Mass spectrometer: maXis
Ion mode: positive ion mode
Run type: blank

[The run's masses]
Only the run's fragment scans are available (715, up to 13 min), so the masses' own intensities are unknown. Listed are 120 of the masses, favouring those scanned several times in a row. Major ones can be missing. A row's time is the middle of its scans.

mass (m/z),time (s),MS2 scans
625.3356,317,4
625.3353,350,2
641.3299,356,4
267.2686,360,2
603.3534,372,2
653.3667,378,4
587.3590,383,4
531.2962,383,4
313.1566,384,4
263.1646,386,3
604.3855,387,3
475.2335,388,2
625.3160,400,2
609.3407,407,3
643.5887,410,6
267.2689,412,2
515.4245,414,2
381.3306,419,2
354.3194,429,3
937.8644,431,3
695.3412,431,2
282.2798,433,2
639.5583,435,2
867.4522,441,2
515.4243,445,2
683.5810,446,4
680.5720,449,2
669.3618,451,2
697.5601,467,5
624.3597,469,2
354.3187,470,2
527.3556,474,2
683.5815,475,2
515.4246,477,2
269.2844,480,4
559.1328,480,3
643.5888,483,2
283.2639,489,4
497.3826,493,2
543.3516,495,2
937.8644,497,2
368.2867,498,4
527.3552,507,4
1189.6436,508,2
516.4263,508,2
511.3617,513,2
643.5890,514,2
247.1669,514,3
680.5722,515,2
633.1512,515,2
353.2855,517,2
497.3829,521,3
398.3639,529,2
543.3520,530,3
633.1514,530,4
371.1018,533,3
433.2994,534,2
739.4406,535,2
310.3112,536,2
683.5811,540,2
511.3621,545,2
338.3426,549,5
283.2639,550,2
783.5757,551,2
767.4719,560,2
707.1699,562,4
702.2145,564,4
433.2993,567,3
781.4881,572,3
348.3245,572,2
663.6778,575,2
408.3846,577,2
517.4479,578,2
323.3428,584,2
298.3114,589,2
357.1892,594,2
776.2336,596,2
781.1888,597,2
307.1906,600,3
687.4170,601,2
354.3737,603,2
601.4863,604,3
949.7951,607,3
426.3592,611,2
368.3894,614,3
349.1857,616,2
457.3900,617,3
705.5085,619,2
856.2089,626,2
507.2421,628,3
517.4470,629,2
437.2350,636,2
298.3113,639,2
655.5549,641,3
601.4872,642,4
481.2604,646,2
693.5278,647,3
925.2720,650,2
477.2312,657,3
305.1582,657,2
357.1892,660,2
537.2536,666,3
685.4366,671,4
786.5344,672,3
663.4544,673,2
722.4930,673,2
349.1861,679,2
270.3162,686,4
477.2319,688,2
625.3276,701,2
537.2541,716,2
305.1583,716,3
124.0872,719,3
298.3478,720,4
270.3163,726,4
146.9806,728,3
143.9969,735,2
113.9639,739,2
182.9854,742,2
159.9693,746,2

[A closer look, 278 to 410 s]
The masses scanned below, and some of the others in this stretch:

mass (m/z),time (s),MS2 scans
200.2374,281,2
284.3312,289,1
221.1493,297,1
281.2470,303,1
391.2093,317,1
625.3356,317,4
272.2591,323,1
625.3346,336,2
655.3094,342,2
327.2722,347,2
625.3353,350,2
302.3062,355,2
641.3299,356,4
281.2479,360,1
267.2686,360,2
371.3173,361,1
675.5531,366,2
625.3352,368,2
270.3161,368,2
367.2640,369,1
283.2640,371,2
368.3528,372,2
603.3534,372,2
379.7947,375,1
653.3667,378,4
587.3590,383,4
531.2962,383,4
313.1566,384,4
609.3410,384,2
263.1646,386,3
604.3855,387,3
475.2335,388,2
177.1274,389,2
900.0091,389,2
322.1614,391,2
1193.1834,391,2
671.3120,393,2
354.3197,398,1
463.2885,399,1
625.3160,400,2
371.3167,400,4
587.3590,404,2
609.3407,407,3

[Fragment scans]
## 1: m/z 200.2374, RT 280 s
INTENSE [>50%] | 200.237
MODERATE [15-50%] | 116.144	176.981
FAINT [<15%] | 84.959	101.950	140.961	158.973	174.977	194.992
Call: Ion formula probably C13H30N+.

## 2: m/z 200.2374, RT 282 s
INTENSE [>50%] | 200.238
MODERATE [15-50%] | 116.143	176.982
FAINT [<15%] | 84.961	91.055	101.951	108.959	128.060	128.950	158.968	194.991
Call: Ion formula probably C13H30N+.

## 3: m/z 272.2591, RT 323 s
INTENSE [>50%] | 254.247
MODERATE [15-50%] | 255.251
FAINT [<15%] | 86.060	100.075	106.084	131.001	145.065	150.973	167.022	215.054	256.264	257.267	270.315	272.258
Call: Likely formula C16H33NO2 ([M+H]+, ion C16H34NO2+). (p = 0.77).
Peak assignments: 272.258 precursor; 254.247 C16H32NO+; 100.075 C5H10NO+; 86.060 C4H8NO+
Ranked candidates for C16H33NO2 [M+H]+: 11% CCCCCCCCCCCCN1CCOC(O)C1 (in silico); 89% none of these

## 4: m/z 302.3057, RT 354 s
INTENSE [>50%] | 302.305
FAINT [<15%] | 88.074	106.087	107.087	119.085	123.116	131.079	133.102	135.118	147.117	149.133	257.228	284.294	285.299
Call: Ion formula probably C18H40NO2+.

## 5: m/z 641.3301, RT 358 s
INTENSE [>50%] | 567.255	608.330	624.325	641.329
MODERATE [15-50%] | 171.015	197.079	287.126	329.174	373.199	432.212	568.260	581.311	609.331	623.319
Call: Ion formula probably C34H50NaO10+. (p = 0.54).
Peak assignments: 641.329 precursor; 623.319 C34H48NaO9+; 567.255 C30H40NaO9+

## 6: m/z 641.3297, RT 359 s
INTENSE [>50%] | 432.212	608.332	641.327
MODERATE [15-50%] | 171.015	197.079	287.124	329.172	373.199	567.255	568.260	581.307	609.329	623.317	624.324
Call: Ion formula probably C34H50NaO10+. (p = 0.54).
Peak assignments: 641.327 precursor; 623.317 C34H48NaO9+; 581.307 C32H46NaO8+; 567.255 C30H40NaO9+

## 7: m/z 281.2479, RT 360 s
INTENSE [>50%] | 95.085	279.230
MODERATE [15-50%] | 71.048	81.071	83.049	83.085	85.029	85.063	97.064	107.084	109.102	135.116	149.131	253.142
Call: Ion formula probably C18H33O2+. (p = 0.85).
Peak assignments: 149.131 C11H17+; 135.116 C10H15+; 109.102 C8H13+; 107.084 C8H11+; 97.064 C6H9O+; 95.085 C7H11+; 85.063 C5H9O+; 85.029 C4H5O2+; 83.085 C6H11+; 83.049 C5H7O+; 81.071 C6H9+; 71.048 C4H7O+

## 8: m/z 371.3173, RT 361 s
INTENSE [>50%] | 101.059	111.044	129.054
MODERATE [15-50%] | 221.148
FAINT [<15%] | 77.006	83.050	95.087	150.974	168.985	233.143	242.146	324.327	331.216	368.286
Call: Composition C22H43O4+; not identified further. (p = 0.91).
Peak assignments: 129.054 C6H9O3+; 111.044 C6H7O2+; 101.059 C5H9O2+; 83.050 C5H7O+

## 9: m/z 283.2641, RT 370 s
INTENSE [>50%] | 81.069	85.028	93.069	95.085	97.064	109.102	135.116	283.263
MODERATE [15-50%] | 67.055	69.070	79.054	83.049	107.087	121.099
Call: Likely formula C18H34O2 ([M+H]+, ion C18H35O2+). This scan alone may not settle the call. (p = 0.80).
Peak assignments: 283.263 precursor; 135.116 C10H15+; 121.099 C9H13+; 109.102 C8H13+; 97.064 C6H9O+; 95.085 C7H11+; 93.069 C7H9+; 85.028 C4H5O2+; 83.049 C5H7O+; 81.069 C6H9+; 79.054 C6H7+; 69.070 C5H9+; 67.055 C5H7+

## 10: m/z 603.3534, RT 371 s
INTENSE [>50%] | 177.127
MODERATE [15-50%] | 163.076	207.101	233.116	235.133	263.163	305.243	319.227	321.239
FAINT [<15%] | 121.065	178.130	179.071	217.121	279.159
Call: Ion formula probably C34H51O9+. The call may need more than this one scan. (p = 0.69).
Peak assignments: 321.239 C20H33O3+; 319.227 C20H31O3+; 305.243 C20H33O2+; 279.159 C16H23O4+; 263.163 C16H23O3+; 235.133 C14H19O3+; 233.116 C14H17O3+; 217.121 C14H17O2+; 207.101 C12H15O3+; 179.071 C10H11O3+; 177.127 C12H17O+; 163.076 C10H11O2+; 121.065 C8H9O+

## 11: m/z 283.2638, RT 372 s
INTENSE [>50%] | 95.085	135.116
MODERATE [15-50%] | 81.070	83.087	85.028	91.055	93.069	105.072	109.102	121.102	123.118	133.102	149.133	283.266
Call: Likely formula C18H34O2 ([M+H]+, ion C18H35O2+). (p = 0.86).
Peak assignments: 149.133 C11H17+; 135.116 C10H15+; 133.102 C10H13+; 121.102 C9H13+; 109.102 C8H13+; 95.085 C7H11+; 93.069 C7H9+; 91.055 C7H7+; 85.028 C4H5O2+; 83.087 C6H11+; 81.070 C6H9+

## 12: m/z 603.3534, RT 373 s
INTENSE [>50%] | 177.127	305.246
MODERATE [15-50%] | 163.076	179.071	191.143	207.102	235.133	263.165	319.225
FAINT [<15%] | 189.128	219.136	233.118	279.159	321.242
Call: Ion formula probably C34H51O9+. The call may need more than this one scan. (p = 0.66).
Peak assignments: 321.242 C20H33O3+; 319.225 C20H31O3+; 305.246 C20H33O2+; 279.159 C16H23O4+; 263.165 C16H23O3+; 235.133 C14H19O3+; 233.118 C14H17O3+; 219.136 C14H19O2+; 207.102 C12H15O3+; 191.143 C13H19O+; 189.128 C13H17O+; 179.071 C10H11O3+; 177.127 C12H17O+; 163.076 C10H11O2+

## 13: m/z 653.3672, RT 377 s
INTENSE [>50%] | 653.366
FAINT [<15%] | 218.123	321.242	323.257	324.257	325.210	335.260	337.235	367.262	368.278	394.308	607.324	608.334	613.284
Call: Ion formula probably C36H54NaO9+. (p = 0.60).
Peak assignments: 653.366 precursor; 607.324 C34H48NaO8+; 335.260 C21H35O3+; 325.210 C20H30NaO2+

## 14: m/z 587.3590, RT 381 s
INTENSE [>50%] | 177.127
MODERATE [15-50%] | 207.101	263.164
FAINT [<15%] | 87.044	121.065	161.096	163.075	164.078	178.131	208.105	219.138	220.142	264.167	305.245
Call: Likely formula C34H50O8 ([M+H]+, ion C34H51O8+). (p = 0.95). Class: Benzene and substituted derivatives.
Peak assignments: 263.164 C16H23O3+; 219.138 C14H19O2+; 207.101 C12H15O3+; 177.127 C12H17O+; 163.075 C10H11O2+; 121.065 C8H9O+; 87.044 C4H7O2+

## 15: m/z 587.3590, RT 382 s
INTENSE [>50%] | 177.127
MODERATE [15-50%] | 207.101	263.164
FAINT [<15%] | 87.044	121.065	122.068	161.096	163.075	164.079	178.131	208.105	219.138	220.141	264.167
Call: Likely formula C34H50O8 ([M+H]+, ion C34H51O8+). (p = 0.96). Class: Benzene and substituted derivatives.
Peak assignments: 263.164 C16H23O3+; 219.138 C14H19O2+; 207.101 C12H15O3+; 177.127 C12H17O+; 163.075 C10H11O2+; 121.065 C8H9O+; 87.044 C4H7O2+

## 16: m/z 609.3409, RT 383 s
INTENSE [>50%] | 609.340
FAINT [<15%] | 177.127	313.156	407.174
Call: Appears at about the same time as scan 14, and together they fit one molecule, C34H50O8, as [M+H]+ there and [M+Na]+ here. Likely Cc1cc(CCC(=O)OCCOCCOCCOC(=O)CCc2cc(C)c(O)c(C(C)(C)C)c2)cc(C(C)(C)C)c1O (C34H50O8, [M+Na]+). (p = 0.79). Class: Benzene and substituted derivatives. Another ion of the same compound would help confirm this.
Peak assignments: 609.340 precursor; 177.127 C12H17O+ from *Cc1cc(C)c(O)c(C(C)(C)C)c1

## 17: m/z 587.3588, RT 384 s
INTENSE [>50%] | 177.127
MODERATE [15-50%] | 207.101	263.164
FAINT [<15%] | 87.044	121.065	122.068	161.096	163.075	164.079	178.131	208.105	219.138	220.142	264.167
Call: Comes out with scan 16, and the two masses fit one molecule, C34H50O8, as [M+Na]+ there and [M+H]+ here. The ion is then C34H51O8+.
Peak assignments: 263.164 C16H23O3+; 219.138 C14H19O2+; 207.101 C12H15O3+; 177.127 C12H17O+; 163.075 C10H11O2+; 121.065 C8H9O+; 87.044 C4H7O2+

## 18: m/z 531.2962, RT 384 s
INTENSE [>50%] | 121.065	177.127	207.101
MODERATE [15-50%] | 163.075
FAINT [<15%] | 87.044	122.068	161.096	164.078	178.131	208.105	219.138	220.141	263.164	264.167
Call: Composition C30H43O8+; not identified further. (p = 0.99).
Peak assignments: 263.164 C16H23O3+; 219.138 C14H19O2+; 207.101 C12H15O3+; 177.127 C12H17O+; 163.075 C10H11O2+; 121.065 C8H9O+; 87.044 C4H7O2+

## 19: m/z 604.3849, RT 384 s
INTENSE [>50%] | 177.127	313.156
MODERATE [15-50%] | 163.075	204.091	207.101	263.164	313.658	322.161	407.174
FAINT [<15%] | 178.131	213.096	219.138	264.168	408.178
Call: Elutes with scan 16, and the two masses fit one molecule, C34H50O8, as [M+Na]+ there and [M+NH4]+ here. Likely Cc1cc(CCC(=O)OCCOCCOCCOC(=O)CCc2cc(C)c(O)c(C(C)(C)C)c2)cc(C(C)(C)C)c1O (C34H50O8, [M+NH4]+). (p = 0.78).
Peak assignments: 313.156 C23H21O+; 263.164 C16H23O3+ from *CCOC(=O)CCc1cc(C)c(O)c(C(C)(C)C)c1; 219.138 C14H19O2+ from *C(=O)CCc1cc(C)c(O)c(C(C)(C)C)c1; 213.096 C7H17O7+; 207.101 C12H15O3+; 177.127 C12H17O+ from *Cc1cc(C)c(O)c(C(C)(C)C)c1; 163.075 C10H11O2+
Ranked candidates for C34H50O8 [M+NH4]+: 78% Cc1cc(CCC(=O)OCCOCCOCCOC(=O)CCc2cc(C)c(O)c(C(C)(C)C)c2)cc(C(C)(C)C)c1O; 22% none of these

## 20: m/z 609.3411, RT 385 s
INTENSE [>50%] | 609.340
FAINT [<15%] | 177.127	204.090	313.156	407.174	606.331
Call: Comes out with scan 14, and the two masses fit one molecule, C34H50O8, as [M+H]+ there and [M+Na]+ here. Likely Cc1cc(CCC(=O)OCCOCCOCCOC(=O)CCc2cc(C)c(O)c(C(C)(C)C)c2)cc(C(C)(C)C)c1O (C34H50O8, [M+Na]+). (p = 0.86). Class: Benzene and substituted derivatives. Another ion of the same compound would help confirm this.
Peak assignments: 609.340 precursor; 177.127 C12H17O+ from *Cc1cc(C)c(O)c(C(C)(C)C)c1

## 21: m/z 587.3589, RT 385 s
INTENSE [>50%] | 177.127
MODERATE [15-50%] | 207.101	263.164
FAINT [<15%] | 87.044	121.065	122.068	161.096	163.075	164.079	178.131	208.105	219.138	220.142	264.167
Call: Appears at about the same time as scan 16, and together they fit one molecule, C34H50O8, as [M+Na]+ there and [M+H]+ here. The ion is then C34H51O8+.
Peak assignments: 263.164 C16H23O3+; 219.138 C14H19O2+; 207.101 C12H15O3+; 177.127 C12H17O+; 163.075 C10H11O2+; 121.065 C8H9O+; 87.044 C4H7O2+

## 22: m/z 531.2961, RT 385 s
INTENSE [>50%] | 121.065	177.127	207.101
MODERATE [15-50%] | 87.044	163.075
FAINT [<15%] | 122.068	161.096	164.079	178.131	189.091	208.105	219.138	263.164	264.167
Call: Composition C30H43O8+; not identified further. (p = 0.99).
Peak assignments: 263.164 C16H23O3+; 219.138 C14H19O2+; 207.101 C12H15O3+; 177.127 C12H17O+; 163.075 C10H11O2+; 121.065 C8H9O+; 87.044 C4H7O2+

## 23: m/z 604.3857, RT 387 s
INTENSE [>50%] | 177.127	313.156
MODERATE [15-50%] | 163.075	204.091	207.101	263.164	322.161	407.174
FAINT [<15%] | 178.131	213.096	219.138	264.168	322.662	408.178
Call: Comes out with scan 16, and together they fit one molecule, C34H50O8, as [M+Na]+ there and [M+NH4]+ here. Likely Cc1cc(CCC(=O)OCCOCCOCCOC(=O)CCc2cc(C)c(O)c(C(C)(C)C)c2)cc(C(C)(C)C)c1O (C34H50O8, [M+NH4]+). (p = 0.79).
Peak assignments: 313.156 C23H21O+; 263.164 C16H23O3+ from *CCOC(=O)CCc1cc(C)c(O)c(C(C)(C)C)c1; 219.138 C14H19O2+ from *C(=O)CCc1cc(C)c(O)c(C(C)(C)C)c1; 213.096 C7H17O7+; 207.101 C12H15O3+; 177.127 C12H17O+ from *Cc1cc(C)c(O)c(C(C)(C)C)c1; 163.075 C10H11O2+
Ranked candidates for C34H50O8 [M+NH4]+: 79% Cc1cc(CCC(=O)OCCOCCOCCOC(=O)CCc2cc(C)c(O)c(C(C)(C)C)c2)cc(C(C)(C)C)c1O; 21% none of these

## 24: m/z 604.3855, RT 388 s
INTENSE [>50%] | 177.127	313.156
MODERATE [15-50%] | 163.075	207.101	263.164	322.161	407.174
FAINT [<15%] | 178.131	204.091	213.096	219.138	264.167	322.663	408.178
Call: Elutes with scan 16, and the two masses fit one molecule, C34H50O8, as [M+Na]+ there and [M+NH4]+ here. Likely Cc1cc(CCC(=O)OCCOCCOCCOC(=O)CCc2cc(C)c(O)c(C(C)(C)C)c2)cc(C(C)(C)C)c1O (C34H50O8, [M+NH4]+). (p = 0.79). Class: Benzene and substituted derivatives.
Peak assignments: 313.156 C23H21O+; 263.164 C16H23O3+ from *CCOC(=O)CCc1cc(C)c(O)c(C(C)(C)C)c1; 219.138 C14H19O2+ from *C(=O)CCc1cc(C)c(O)c(C(C)(C)C)c1; 213.096 C7H17O7+; 207.101 C12H15O3+; 177.127 C12H17O+ from *Cc1cc(C)c(O)c(C(C)(C)C)c1; 163.075 C10H11O2+
Ranked candidates for C34H50O8 [M+NH4]+: 79% Cc1cc(CCC(=O)OCCOCCOCCOC(=O)CCc2cc(C)c(O)c(C(C)(C)C)c2)cc(C(C)(C)C)c1O; 21% none of these

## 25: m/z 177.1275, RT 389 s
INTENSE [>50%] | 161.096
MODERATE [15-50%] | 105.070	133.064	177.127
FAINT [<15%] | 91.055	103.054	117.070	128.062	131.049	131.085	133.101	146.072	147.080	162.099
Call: Composition C12H17O+; not identified further. (p = 1.00).
Peak assignments: 177.127 precursor; 161.096 C11H13O+; 147.080 C10H11O+; 133.101 C10H13+; 133.064 C9H9O+; 131.085 C10H11+; 117.070 C9H9+; 105.070 C8H9+; 103.054 C8H7+; 91.055 C7H7+
Ranked candidates for C12H16O [M+H]+: 21% 1-(4-tert-butylphenyl)ethanone, CC(=O)c1ccc(C(C)(C)C)cc1; 79% none of these

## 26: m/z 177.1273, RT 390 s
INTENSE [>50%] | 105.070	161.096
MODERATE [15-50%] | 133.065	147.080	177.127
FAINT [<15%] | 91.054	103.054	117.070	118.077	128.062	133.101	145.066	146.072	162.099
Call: Composition C12H17O+; not identified further. (p = 1.00).
Peak assignments: 177.127 precursor; 161.096 C11H13O+; 147.080 C10H11O+; 133.101 C10H13+; 133.065 C9H9O+; 117.070 C9H9+; 105.070 C8H9+; 103.054 C8H7+; 91.054 C7H7+
Ranked candidates for C12H16O [M+H]+: 21% 1-(4-tert-butylphenyl)ethanone, CC(=O)c1ccc(C(C)(C)C)cc1; 79% none of these

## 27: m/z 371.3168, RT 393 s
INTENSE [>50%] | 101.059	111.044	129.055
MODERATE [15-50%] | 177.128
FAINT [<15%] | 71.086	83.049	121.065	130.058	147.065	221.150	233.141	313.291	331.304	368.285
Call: Composition C22H43O4+; not identified further. (p = 0.96).
Peak assignments: 177.128 C12H17O+; 147.065 C6H11O4+; 129.055 C6H9O3+; 121.065 C8H9O+; 111.044 C6H7O2+; 101.059 C5H9O2+; 83.049 C5H7O+; 71.086 C5H11+

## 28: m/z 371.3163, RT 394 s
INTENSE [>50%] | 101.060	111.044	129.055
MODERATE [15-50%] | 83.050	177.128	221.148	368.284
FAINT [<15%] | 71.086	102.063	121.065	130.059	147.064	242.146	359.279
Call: Composition C22H43O4+; not identified further. (p = 0.98).
Peak assignments: 177.128 C12H17O+; 147.064 C6H11O4+; 129.055 C6H9O3+; 121.065 C8H9O+; 111.044 C6H7O2+; 101.060 C5H9O2+; 83.050 C5H7O+; 71.086 C5H11+

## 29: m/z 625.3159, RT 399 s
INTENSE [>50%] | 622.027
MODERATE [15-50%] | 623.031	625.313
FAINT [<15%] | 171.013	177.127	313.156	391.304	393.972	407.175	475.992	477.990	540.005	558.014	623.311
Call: Ion formula probably C34H50KO8+. Another ion of the same compound would help confirm this. Some main peaks are unassigned, so the spectrum may be mixed.

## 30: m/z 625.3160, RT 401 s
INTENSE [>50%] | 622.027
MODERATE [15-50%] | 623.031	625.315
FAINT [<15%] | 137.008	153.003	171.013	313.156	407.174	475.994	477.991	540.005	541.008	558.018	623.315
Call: Ion formula probably C34H50KO8+. Another ion of the same compound would help confirm this. Some main peaks are unassigned, so the spectrum may be mixed.

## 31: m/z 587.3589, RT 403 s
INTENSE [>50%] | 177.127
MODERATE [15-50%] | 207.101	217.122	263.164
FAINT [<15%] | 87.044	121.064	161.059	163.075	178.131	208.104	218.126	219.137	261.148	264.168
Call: [M+H]+ of C34H50O8; probably Cc1cc(CCC(=O)OCCOCCOCCOC(=O)CCc2cc(C)c(O)c(C(C)(C)C)c2)cc(C(C)(C)C)c1O or a near isomer. (p = 0.89). Class: Benzene and substituted derivatives.
Peak assignments: 263.164 C16H23O3+; 219.137 C14H19O2+; 217.122 C14H17O2+; 207.101 C12H15O3+; 177.127 C12H17O+; 163.075 C10H11O2+; 161.059 C10H9O2+; 121.064 C8H9O+; 87.044 C4H7O2+
Ranked candidates for C34H50O8 [M+H]+: 40% Cc1cc(CCC(=O)OCCOCCOCCOC(=O)CCc2cc(C)c(O)c(C(C)(C)C)c2)cc(C(C)(C)C)c1O; 4% CCC(C)c1cc(CCC(=O)OCCOCCOCCOC(=O)CCc2cc(C)c(O)c(C(C)CC)c2)cc(C)c1O; 4% Cc1cc(O)c(C(C)(C)C)cc1CCC(=O)OCCOCCOCCOC(=O)CCc1cc(C)c(O)c(C(C)(C)C)c1; 4% Cc1cc(CCC(=O)OCCOCCOCCOC(=O)CCc2cc(C)c(O)cc2C(C)(C)C)c(C(C)(C)C)cc1O; 3% Cc1c(CCC(=O)OCCOCCOCCOC(=O)CCc2ccc(O)c(C(C)(C)C)c2C)ccc(O)c1C(C)(C)C; 45% none of these

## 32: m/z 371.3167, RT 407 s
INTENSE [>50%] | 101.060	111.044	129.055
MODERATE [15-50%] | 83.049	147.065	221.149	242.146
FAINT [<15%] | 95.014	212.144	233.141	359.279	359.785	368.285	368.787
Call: Composition C22H43O4+; not identified further. (p = 0.98).
Peak assignments: 147.065 C6H11O4+; 129.055 C6H9O3+; 111.044 C6H7O2+; 101.060 C5H9O2+; 95.014 C5H3O2+; 83.049 C5H7O+

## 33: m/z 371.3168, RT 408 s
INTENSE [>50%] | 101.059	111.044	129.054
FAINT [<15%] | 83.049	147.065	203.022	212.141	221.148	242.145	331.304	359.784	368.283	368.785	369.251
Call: Composition C22H43O4+; not identified further. (p = 0.96).
Peak assignments: 147.065 C6H11O4+; 129.054 C6H9O3+; 111.044 C6H7O2+; 101.059 C5H9O2+; 83.049 C5H7O+

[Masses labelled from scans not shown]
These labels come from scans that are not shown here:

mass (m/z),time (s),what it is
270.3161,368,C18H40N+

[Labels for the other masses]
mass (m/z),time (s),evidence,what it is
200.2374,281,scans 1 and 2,tentatively C13H30N+
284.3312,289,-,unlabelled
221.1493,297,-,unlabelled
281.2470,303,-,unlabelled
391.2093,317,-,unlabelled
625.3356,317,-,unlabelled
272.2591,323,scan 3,probably C16H33NO2 [M+H]+
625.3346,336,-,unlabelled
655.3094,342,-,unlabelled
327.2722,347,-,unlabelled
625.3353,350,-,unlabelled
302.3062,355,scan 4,tentatively C18H40NO2+
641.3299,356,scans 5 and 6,tentatively C34H50NaO10+
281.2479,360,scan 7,tentatively C18H33O2+
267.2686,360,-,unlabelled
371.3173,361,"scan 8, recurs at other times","C22H43O4+ (perhaps background, or a peak's tail)"
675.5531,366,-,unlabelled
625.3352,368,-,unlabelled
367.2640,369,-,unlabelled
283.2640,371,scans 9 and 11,probably C18H34O2 [M+H]+
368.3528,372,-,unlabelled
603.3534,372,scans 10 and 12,tentatively C34H51O9+
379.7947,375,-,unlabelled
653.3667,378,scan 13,tentatively C36H54NaO9+
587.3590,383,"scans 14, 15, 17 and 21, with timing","probably [M+H]+ of the molecule that gives 604.3855 (C34H50O8), usually a lab contaminant"
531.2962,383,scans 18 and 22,C30H43O8+
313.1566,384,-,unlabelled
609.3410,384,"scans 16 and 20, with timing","probably [M+Na]+ of the molecule that gives 604.3855 (C34H50O8), usually a lab contaminant"
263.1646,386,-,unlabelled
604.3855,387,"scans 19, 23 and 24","likely Cc1cc(CCC(=O)OCCOCCOCCOC(=O)CCc2cc(C)c(O)c(C(C)(C)C)c2)cc(C(C)(C)C)c1O, C34H50O8 [M+NH4]+, usually a lab contaminant"
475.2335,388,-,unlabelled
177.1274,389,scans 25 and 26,C12H17O+
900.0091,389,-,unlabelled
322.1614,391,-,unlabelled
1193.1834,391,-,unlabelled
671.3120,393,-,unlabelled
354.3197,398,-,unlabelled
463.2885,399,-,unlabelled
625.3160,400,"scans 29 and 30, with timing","probably [M+K]+ of the molecule that gives 587.3590 (C34H50O8), usually a lab contaminant"
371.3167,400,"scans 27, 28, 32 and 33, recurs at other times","C22H43O4+ (perhaps background, or a peak's tail)"
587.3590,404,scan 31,"likely Cc1cc(CCC(=O)OCCOCCOCCOC(=O)CCc2cc(C)c(O)c(C(C)(C)C)c2)cc(C(C)(C)C)c1O or an isomer, C34H50O8 [M+H]+, usually a lab contaminant"
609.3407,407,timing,"probably [M+Na]+ of the molecule that gives 587.3590 (C34H50O8), usually a lab contaminant"

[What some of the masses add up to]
- At 387 s, 3 masses probably come from one molecule, likely Cc1cc(CCC(=O)OCCOCCOCCOC(=O)CCc2cc(C)c(O)c(C(C)(C)C)c2)cc(C(C)(C)C)c1O (C34H50O8), usually a lab contaminant: 604.3855 [M+NH4]+, 587.3590 [M+H]+ and 609.3410 [M+Na]+.
- At 404 s, 3 masses probably come from one molecule, likely Cc1cc(CCC(=O)OCCOCCOCCOC(=O)CCc2cc(C)c(O)c(C(C)(C)C)c2)cc(C(C)(C)C)c1O or an isomer (C34H50O8), usually a lab contaminant: 587.3590 [M+H]+, 609.3407 [M+Na]+ and 625.3160 [M+K]+.